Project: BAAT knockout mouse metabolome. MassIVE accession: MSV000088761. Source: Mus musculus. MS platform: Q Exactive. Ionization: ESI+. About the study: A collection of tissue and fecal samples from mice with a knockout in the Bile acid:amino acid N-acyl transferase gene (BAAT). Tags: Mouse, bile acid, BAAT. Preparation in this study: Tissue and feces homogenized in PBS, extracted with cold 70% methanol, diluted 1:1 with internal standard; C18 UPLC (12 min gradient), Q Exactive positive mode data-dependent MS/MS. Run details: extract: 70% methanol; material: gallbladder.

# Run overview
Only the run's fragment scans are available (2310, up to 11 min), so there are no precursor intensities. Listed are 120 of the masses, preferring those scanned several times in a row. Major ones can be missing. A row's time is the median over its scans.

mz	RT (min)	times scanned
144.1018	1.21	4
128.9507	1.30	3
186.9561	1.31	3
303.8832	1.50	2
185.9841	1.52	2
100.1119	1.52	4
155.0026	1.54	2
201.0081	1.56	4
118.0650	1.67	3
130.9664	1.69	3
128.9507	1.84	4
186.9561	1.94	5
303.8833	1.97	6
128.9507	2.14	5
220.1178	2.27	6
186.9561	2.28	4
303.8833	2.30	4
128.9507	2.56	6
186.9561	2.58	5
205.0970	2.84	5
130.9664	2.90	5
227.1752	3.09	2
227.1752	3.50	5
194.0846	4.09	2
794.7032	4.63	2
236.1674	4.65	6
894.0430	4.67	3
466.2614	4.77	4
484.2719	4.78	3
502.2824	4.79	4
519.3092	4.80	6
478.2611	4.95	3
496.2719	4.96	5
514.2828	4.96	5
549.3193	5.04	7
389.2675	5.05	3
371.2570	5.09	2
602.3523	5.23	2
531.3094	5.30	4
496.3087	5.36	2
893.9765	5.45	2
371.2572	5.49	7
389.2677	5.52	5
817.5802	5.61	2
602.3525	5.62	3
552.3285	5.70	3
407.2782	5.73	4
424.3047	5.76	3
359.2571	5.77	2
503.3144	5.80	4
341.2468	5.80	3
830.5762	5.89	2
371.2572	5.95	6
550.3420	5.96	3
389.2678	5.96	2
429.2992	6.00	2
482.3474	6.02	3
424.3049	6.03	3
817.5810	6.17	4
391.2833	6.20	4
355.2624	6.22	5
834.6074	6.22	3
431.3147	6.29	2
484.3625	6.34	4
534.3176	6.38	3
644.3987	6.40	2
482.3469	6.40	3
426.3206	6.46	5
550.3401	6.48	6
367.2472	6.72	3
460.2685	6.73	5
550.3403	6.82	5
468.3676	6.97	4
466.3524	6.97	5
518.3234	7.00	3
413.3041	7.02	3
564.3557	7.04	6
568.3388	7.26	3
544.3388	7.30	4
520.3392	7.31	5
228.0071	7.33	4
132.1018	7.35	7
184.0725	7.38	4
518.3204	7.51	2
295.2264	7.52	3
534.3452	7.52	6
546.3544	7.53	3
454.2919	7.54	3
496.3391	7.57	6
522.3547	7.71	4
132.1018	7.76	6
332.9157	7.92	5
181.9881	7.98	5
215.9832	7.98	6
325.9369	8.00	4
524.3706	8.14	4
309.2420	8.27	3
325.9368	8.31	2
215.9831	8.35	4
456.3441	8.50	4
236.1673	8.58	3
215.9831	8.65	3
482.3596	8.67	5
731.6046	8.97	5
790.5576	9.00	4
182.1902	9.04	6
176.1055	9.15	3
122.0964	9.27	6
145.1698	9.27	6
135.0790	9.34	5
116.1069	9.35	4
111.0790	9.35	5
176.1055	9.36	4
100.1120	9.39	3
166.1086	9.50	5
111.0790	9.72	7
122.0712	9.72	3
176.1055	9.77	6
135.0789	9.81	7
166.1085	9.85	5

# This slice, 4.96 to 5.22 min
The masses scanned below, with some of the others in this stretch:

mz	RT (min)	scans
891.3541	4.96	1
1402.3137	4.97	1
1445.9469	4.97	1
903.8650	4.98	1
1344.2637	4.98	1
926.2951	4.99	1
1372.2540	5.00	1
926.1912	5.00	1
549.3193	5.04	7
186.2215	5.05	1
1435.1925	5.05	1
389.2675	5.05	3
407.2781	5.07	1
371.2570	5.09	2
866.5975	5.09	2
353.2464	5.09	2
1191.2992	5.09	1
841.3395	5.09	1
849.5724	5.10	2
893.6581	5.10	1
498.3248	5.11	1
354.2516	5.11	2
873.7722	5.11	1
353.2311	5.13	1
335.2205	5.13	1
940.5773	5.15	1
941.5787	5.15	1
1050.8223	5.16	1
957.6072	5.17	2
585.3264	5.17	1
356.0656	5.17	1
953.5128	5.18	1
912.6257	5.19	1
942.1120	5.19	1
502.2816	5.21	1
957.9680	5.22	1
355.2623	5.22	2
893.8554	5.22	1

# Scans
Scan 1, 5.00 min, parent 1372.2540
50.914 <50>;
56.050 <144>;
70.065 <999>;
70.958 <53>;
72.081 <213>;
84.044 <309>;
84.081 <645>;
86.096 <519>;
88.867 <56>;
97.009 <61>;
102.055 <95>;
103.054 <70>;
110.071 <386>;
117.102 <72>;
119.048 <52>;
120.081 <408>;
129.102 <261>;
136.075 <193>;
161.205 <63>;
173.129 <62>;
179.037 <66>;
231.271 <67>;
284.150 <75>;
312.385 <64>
By mass alone: 136.075 C8H10NO+, 129.102 C6H13N2O+, 120.081 C8H10N+, 117.102 C5H13N2O+, 110.071 C5H8N3+, 103.054 C8H7+, 102.055 C4H8NO2+, 86.096 C5H12N+, 84.081 C5H10N+, 84.044 C4H6NO+, 72.081 C4H10N+, 70.065 C4H8N+, 56.050 C3H6N+.

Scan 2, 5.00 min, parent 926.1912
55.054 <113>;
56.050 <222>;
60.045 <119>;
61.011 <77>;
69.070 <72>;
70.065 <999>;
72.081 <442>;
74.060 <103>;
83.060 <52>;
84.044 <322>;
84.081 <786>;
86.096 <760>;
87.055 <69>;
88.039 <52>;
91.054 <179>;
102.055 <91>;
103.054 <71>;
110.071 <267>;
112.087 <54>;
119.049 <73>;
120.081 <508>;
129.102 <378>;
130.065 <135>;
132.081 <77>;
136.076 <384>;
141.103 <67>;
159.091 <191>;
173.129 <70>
By mass alone: 159.091 C10H11N2+, 141.103 C7H13N2O+, 136.076 C8H10NO+, 132.081 C9H10N+, 130.065 C9H8N+, 129.102 C6H13N2O+, 120.081 C8H10N+, 112.087 C5H10N3+, 110.071 C5H8N3+, 103.054 C8H7+, 102.055 C4H8NO2+, 91.054 C7H7+, 88.039 C3H6NO2+, 87.055 C3H7N2O+, 86.096 C5H12N+, 84.081 C5H10N+, 84.044 C4H6NO+, 83.060 C4H7N2+, 74.060 C3H8NO+, 72.081 C4H10N+, 70.065 C4H8N+, 69.070 C5H9+, 60.045 C2H6NO+, 56.050 C3H6N+, 55.054 C4H7+.

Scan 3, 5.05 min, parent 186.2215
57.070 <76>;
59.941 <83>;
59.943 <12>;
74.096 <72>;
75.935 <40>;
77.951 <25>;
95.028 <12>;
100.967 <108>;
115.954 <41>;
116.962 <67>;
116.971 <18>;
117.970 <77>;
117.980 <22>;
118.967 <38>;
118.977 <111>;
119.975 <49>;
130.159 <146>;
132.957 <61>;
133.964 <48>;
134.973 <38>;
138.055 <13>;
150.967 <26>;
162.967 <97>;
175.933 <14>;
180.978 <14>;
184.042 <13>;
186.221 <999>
Ion formula C12H28N+; adduct and structure open.

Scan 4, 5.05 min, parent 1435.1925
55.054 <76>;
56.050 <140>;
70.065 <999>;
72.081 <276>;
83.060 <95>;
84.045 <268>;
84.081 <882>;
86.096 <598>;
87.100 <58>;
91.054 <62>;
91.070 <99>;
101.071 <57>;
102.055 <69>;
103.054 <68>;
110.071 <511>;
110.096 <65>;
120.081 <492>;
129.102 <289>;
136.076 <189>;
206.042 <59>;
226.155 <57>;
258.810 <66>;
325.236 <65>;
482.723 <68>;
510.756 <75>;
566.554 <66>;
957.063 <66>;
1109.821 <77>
By mass alone: 136.076 C8H10NO+, 129.102 C6H13N2O+, 120.081 C8H10N+, 110.096 C7H12N+, 110.071 C5H8N3+, 103.054 C8H7+, 102.055 C4H8NO2+, 101.071 C4H9N2O+, 91.054 C7H7+, 86.096 C5H12N+, 84.081 C5H10N+, 84.045 C4H6NO+, 83.060 C4H7N2+, 72.081 C4H10N+, 70.065 C4H8N+, 56.050 C3H6N+, 55.054 C4H7+.

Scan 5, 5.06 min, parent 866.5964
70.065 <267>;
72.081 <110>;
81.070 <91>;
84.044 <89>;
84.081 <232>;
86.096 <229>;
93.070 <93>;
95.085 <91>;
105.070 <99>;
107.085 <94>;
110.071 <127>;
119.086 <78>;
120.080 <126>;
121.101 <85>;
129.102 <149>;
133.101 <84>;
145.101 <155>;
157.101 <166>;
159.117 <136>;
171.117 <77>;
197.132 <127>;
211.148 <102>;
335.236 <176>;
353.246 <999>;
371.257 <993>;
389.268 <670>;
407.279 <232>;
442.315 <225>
Best ion formula, uncertain: C48H84NO12+. Another ion of the same compound would help confirm this. Confidence 0.89.
Peaks: 442.315 = C24H44NO6+; 407.279 = C24H39O5+; 389.268 = C24H37O4+; 371.257 = C24H35O3+; 353.246 = C24H33O2+; 335.236 = C24H31O+; 211.148 = C16H19+; 197.132 = C15H17+; 171.117 = C13H15+; 159.117 = C12H15+; 157.101 = C12H13+; 145.101 = C11H13+; 133.101 = C10H13+; 121.101 = C9H13+; 120.080 = C8H10N+; 119.086 = C9H11+; 107.085 = C8H11+; 105.070 = C8H9+; 95.085 = C7H11+; 93.070 = C7H9+; 86.096 = C5H12N+; 84.081 = C5H10N+; 84.044 = C4H6NO+; 81.070 = C6H9+; 72.081 = C4H10N+; 70.065 = C4H8N+

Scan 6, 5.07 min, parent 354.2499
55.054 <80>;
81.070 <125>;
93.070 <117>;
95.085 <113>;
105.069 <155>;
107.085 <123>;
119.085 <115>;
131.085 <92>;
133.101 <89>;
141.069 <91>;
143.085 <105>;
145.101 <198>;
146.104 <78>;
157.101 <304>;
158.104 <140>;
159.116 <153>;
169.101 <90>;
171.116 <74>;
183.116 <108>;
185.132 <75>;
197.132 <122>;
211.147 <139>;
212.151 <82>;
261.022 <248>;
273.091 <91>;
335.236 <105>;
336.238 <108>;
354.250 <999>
Ion C24H33O2+, likely [M+H-2H2O]+ of C24H36O4; structure open. Confidence 0.87. Class: Steroids and steroid derivatives. The selected precursor is its M+1 isotope peak.

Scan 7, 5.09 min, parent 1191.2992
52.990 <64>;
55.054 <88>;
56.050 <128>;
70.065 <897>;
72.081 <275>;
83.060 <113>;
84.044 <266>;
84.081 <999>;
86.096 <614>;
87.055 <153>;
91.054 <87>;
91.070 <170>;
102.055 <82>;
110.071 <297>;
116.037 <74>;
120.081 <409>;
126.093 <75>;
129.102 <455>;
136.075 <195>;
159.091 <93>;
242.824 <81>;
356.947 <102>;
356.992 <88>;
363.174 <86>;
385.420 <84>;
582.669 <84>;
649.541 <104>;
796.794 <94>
By mass alone: 159.091 C10H11N2+, 136.075 C8H10NO+, 129.102 C6H13N2O+, 120.081 C8H10N+, 110.071 C5H8N3+, 102.055 C4H8NO2+, 91.054 C7H7+, 87.055 C3H7N2O+, 86.096 C5H12N+, 84.081 C5H10N+, 84.044 C4H6NO+, 83.060 C4H7N2+, 72.081 C4H10N+, 70.065 C4H8N+, 56.050 C3H6N+, 55.054 C4H7+.

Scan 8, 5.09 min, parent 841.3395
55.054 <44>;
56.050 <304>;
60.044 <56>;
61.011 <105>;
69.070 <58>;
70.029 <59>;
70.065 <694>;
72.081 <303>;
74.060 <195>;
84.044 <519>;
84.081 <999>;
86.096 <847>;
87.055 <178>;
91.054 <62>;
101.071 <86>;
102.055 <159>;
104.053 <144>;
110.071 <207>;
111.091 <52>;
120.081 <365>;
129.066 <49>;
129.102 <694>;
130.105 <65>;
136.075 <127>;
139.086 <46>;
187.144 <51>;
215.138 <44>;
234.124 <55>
By mass alone: 129.102 C6H13N2O+, 120.081 C8H10N+, 111.091 C6H11N2+, 110.071 C5H8N3+, 102.055 C4H8NO2+, 101.071 C4H9N2O+, 91.054 C7H7+, 87.055 C3H7N2O+, 86.096 C5H12N+, 84.081 C5H10N+, 84.044 C4H6NO+, 74.060 C3H8NO+, 72.081 C4H10N+, 70.065 C4H8N+, 70.029 C3H4NO+, 69.070 C5H9+, 60.044 C2H6NO+, 56.050 C3H6N+.

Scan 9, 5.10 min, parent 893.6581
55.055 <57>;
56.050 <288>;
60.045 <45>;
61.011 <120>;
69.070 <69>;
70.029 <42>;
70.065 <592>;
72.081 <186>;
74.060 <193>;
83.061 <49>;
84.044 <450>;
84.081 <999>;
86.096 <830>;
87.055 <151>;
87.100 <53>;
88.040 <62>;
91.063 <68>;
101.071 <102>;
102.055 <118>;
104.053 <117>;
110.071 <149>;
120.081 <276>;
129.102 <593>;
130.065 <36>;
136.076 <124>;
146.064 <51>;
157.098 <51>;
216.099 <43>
By mass alone: 157.098 C7H13N2O2+, 136.076 C8H10NO+, 129.102 C6H13N2O+, 120.081 C8H10N+, 110.071 C5H8N3+, 102.055 C4H8NO2+, 101.071 C4H9N2O+, 88.040 C3H6NO2+, 87.055 C3H7N2O+, 86.096 C5H12N+, 84.081 C5H10N+, 84.044 C4H6NO+, 74.060 C3H8NO+, 72.081 C4H10N+, 70.065 C4H8N+, 69.070 C5H9+, 56.050 C3H6N+, 55.055 C4H7+.

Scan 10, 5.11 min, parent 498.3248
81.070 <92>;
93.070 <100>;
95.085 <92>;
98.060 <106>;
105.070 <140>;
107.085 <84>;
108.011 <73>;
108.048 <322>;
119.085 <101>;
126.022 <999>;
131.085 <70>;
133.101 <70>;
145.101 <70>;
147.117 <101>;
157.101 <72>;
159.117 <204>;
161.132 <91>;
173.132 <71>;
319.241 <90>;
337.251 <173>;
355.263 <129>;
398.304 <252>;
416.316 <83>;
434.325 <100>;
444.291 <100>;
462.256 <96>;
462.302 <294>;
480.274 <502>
Ion C27H48NO5S+, likely [M+H]+ of C27H47NO5S; structure open. Confidence 0.87. Class: Steroids and steroid derivatives.
Possible structures for C27H47NO5S [M+H]+ (probability): CC(CCC(=O)NCCS(C)=O)C1CCC2C3C(O)C(O)C4CC(O)CCC4(C)C3CCC12C (in silico): 17%; CC(CCC(=O)NCCS(C)=O)C1CCC2C3C(O)CC4CC(O)CCC4(C)C3CC(O)C12C: 5%; something else: 78%
Peaks: 462.302 = C27H44NO3S+; 444.291 = C27H42NO2S+; 434.325 = C26H44NO4+; 416.316 = C26H42NO3+; 398.304 = C26H40NO2+; 355.263 = C24H35O2+; 337.251 = C24H33O+; 319.241 = C24H31+; 173.132 = C13H17+; 161.132 = C12H17+; 159.117 = C12H15+; 157.101 = C12H13+; 147.117 = C11H15+; 145.101 = C11H13+; 133.101 = C10H13+; 131.085 = C10H11+; 126.022 = C2H8NO3S+; 119.085 = C9H11+; 108.048 = C3H10NOS+; 108.011 = C2H6NO2S+; 107.085 = C8H11+; 105.070 = C8H9+; 98.060 = C5H8NO+; 95.085 = C7H11+; 93.070 = C7H9+; 81.070 = C6H9+

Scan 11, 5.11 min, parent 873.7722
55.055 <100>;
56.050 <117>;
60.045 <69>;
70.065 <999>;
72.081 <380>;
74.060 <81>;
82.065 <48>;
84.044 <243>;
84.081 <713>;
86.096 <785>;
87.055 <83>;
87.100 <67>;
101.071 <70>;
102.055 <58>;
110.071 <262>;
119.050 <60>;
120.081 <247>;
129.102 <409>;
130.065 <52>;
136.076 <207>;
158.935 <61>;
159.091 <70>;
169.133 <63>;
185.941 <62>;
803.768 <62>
By mass alone: 169.133 C9H17N2O+, 159.091 C10H11N2+, 136.076 C8H10NO+, 130.065 C9H8N+, 129.102 C6H13N2O+, 120.081 C8H10N+, 110.071 C5H8N3+, 102.055 C4H8NO2+, 101.071 C4H9N2O+, 87.055 C3H7N2O+, 86.096 C5H12N+, 84.081 C5H10N+, 84.044 C4H6NO+, 74.060 C3H8NO+, 72.081 C4H10N+, 70.065 C4H8N+, 60.045 C2H6NO+, 56.050 C3H6N+, 55.055 C4H7+.

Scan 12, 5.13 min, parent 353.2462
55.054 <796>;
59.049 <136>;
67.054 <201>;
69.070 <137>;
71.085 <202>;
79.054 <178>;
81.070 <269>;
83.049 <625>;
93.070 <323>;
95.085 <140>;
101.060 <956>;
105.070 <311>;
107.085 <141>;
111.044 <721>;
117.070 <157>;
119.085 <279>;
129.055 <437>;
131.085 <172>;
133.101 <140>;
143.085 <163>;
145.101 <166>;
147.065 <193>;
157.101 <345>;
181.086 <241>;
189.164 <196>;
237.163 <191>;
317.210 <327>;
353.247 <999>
Ion C24H33O2+, likely [M+H-2H2O]+ of C24H36O4; structure open. A better scan would help confirm this. Confidence 0.78.
Peaks: 353.247 = C24H33O2+ precursor; 237.163 = C18H21+; 189.164 = C14H21+; 157.101 = C12H13+; 145.101 = C11H13+; 143.085 = C11H11+; 133.101 = C10H13+; 131.085 = C10H11+; 119.085 = C9H11+; 117.070 = C9H9+; 111.044 = C6H7O2+; 107.085 = C8H11+; 105.070 = C8H9+; 101.060 = C5H9O2+; 95.085 = C7H11+; 93.070 = C7H9+; 83.049 = C5H7O+; 81.070 = C6H9+; 79.054 = C6H7+; 71.085 = C5H11+; 69.070 = C5H9+; 67.054 = C5H7+; 59.049 = C3H7O+; 55.054 = C4H7+

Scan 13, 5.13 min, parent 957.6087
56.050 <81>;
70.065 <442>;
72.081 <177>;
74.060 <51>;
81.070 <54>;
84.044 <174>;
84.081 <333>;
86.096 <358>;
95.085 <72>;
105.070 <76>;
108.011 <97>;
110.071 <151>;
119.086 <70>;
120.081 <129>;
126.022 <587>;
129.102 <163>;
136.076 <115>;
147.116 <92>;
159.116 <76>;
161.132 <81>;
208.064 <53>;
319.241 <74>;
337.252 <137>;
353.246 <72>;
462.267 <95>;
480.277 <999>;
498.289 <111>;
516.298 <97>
By mass alone: 161.132 C12H17+, 147.116 C11H15+, 136.076 C8H10NO+, 129.102 C6H13N2O+, 120.081 C8H10N+, 119.086 C9H11+, 110.071 C5H8N3+, 105.070 C8H9+, 95.085 C7H11+, 86.096 C5H12N+, 84.081 C5H10N+, 84.044 C4H6NO+, 81.070 C6H9+, 74.060 C3H8NO+, 72.081 C4H10N+, 70.065 C4H8N+, 56.050 C3H6N+.

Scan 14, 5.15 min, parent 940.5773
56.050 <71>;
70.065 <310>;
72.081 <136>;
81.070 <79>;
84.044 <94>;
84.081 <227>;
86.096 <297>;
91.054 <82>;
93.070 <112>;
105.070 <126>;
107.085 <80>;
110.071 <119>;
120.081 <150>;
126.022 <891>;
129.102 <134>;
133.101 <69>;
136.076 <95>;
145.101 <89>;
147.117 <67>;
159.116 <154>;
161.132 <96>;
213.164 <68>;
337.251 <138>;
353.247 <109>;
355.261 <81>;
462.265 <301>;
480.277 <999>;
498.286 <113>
By mass alone: 161.132 C12H17+, 159.116 C12H15+, 147.117 C11H15+, 145.101 C11H13+, 136.076 C8H10NO+, 133.101 C10H13+, 120.081 C8H10N+, 110.071 C5H8N3+, 107.085 C8H11+, 105.070 C8H9+, 93.070 C7H9+, 91.054 C7H7+, 86.096 C5H12N+, 84.081 C5H10N+, 84.044 C4H6NO+, 81.070 C6H9+, 72.081 C4H10N+, 70.065 C4H8N+, 56.050 C3H6N+.

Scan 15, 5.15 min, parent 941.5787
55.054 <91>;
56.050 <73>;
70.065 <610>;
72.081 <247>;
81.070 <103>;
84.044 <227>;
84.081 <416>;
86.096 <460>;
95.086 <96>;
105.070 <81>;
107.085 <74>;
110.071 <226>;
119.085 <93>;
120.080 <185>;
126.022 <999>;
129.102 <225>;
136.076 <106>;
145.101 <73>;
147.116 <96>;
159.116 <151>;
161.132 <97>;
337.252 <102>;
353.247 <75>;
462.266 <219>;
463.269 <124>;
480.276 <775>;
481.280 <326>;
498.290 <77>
By mass alone: 161.132 C12H17+, 159.116 C12H15+, 147.116 C11H15+, 145.101 C11H13+, 136.076 C8H10NO+, 129.102 C6H13N2O+, 120.080 C8H10N+, 119.085 C9H11+, 110.071 C5H8N3+, 107.085 C8H11+, 105.070 C8H9+, 95.086 C7H11+, 86.096 C5H12N+, 84.081 C5H10N+, 84.044 C4H6NO+, 81.070 C6H9+, 72.081 C4H10N+, 70.065 C4H8N+, 56.050 C3H6N+, 55.054 C4H7+.

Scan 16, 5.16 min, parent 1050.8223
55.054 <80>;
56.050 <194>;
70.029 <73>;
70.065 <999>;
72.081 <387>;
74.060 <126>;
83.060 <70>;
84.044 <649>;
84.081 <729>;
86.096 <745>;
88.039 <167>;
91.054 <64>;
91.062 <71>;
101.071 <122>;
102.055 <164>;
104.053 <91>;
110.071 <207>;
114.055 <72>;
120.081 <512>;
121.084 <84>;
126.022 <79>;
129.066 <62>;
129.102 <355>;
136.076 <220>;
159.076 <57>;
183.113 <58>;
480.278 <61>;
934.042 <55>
By mass alone: 159.076 C6H11N2O3+, 136.076 C8H10NO+, 129.102 C6H13N2O+, 129.066 C5H9N2O2+, 120.081 C8H10N+, 114.055 C5H8NO2+, 110.071 C5H8N3+, 102.055 C4H8NO2+, 101.071 C4H9N2O+, 91.054 C7H7+, 88.039 C3H6NO2+, 86.096 C5H12N+, 84.081 C5H10N+, 84.044 C4H6NO+, 83.060 C4H7N2+, 74.060 C3H8NO+, 72.081 C4H10N+, 70.065 C4H8N+, 70.029 C3H4NO+, 56.050 C3H6N+, 55.054 C4H7+.

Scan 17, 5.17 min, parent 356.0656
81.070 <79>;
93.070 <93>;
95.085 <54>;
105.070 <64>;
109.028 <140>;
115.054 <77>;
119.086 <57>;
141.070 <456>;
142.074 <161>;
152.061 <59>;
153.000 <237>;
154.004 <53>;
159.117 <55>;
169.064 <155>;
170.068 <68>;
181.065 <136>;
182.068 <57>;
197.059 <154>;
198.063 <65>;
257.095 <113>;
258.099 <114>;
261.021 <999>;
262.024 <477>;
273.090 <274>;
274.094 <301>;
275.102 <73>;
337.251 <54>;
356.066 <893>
Reads as calcium adduct ion (CaC10H21N2O7Cl+). Confidence 0.51.

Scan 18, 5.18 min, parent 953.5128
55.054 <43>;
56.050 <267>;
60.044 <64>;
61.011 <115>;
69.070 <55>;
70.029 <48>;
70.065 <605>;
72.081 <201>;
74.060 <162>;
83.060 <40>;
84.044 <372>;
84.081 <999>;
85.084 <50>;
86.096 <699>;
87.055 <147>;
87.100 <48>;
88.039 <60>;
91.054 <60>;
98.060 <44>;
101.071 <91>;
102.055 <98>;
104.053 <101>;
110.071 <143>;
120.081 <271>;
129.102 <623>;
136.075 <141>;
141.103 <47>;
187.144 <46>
By mass alone: 136.075 C8H10NO+, 129.102 C6H13N2O+, 120.081 C8H10N+, 110.071 C5H8N3+, 102.055 C4H8NO2+, 101.071 C4H9N2O+, 91.054 C7H7+, 88.039 C3H6NO2+, 87.055 C3H7N2O+, 86.096 C5H12N+, 84.081 C5H10N+, 84.044 C4H6NO+, 74.060 C3H8NO+, 72.081 C4H10N+, 70.065 C4H8N+, 69.070 C5H9+, 60.044 C2H6NO+, 56.050 C3H6N+.

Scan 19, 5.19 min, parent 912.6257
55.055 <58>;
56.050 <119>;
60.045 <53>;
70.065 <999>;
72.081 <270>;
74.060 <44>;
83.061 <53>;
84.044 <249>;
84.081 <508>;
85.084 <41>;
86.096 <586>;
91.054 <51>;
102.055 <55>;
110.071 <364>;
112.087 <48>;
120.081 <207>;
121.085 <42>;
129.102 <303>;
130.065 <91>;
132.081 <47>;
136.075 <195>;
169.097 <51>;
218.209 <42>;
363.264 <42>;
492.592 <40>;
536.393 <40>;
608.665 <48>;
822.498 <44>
Best ion formula, uncertain: C52H86N3O10+. Another ion of the same compound would help confirm this. Confidence 0.51.
Peaks: 536.393 = C31H54NO6+; 363.264 = C21H35N2O3+; 169.097 = C8H13N2O2+; 136.075 = C8H10NO+; 132.081 = C9H10N+; 130.065 = C9H8N+; 129.102 = C6H13N2O+; 120.081 = C8H10N+; 112.087 = C5H10N3+; 110.071 = C5H8N3+; 102.055 = C4H8NO2+; 91.054 = C7H7+; 86.096 = C5H12N+; 84.081 = C5H10N+; 84.044 = C4H6NO+; 83.061 = C4H7N2+; 74.060 = C3H8NO+; 72.081 = C4H10N+; 70.065 = C4H8N+; 60.045 = C2H6NO+; 56.050 = C3H6N+; 55.055 = C4H7+

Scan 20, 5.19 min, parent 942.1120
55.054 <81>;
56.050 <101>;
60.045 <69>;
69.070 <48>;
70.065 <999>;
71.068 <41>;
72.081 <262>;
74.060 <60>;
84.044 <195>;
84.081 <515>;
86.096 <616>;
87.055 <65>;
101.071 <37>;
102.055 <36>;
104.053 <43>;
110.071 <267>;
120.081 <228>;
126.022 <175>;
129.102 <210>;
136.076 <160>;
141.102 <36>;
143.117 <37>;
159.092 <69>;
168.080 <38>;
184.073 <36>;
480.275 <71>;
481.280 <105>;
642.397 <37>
By mass alone: 159.092 C10H11N2+, 136.076 C8H10NO+, 129.102 C6H13N2O+, 120.081 C8H10N+, 110.071 C5H8N3+, 87.055 C3H7N2O+, 86.096 C5H12N+, 84.081 C5H10N+, 84.044 C4H6NO+, 74.060 C3H8NO+, 72.081 C4H10N+, 70.065 C4H8N+, 60.045 C2H6NO+, 56.050 C3H6N+, 55.054 C4H7+.

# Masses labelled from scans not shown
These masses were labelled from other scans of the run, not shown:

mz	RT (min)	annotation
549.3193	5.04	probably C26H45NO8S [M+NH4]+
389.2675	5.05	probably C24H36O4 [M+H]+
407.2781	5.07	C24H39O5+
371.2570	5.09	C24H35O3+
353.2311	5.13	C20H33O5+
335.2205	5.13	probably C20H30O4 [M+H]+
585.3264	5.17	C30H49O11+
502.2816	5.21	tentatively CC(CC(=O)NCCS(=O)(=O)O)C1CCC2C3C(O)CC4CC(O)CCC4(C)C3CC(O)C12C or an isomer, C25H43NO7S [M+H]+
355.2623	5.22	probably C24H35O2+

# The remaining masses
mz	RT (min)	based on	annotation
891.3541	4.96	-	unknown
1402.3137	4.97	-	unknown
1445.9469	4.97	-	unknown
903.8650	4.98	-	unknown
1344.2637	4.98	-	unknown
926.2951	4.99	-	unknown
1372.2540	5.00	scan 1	unknown
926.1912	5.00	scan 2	unknown
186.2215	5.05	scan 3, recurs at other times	probably C12H28N+ (perhaps background, or a peak's tail)
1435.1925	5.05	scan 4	unknown
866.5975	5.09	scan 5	tentatively C48H84NO12+
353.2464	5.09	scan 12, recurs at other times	probably C24H36O4 [M+H-2H2O]+ (perhaps background, or a peak's tail)
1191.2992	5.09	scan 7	unknown
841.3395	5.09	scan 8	unknown
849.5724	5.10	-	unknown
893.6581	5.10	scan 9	unknown
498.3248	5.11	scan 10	probably C27H47NO5S [M+H]+
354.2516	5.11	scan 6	perhaps an isotope peak of C24H33O2+
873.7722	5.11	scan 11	unknown
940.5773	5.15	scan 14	unknown
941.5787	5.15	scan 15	unknown
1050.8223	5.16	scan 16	unknown
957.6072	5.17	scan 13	unknown
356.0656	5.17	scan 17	probably a calcium adduct ion
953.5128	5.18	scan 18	unknown
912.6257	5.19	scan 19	tentatively C52H86N3O10+
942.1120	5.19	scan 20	unknown
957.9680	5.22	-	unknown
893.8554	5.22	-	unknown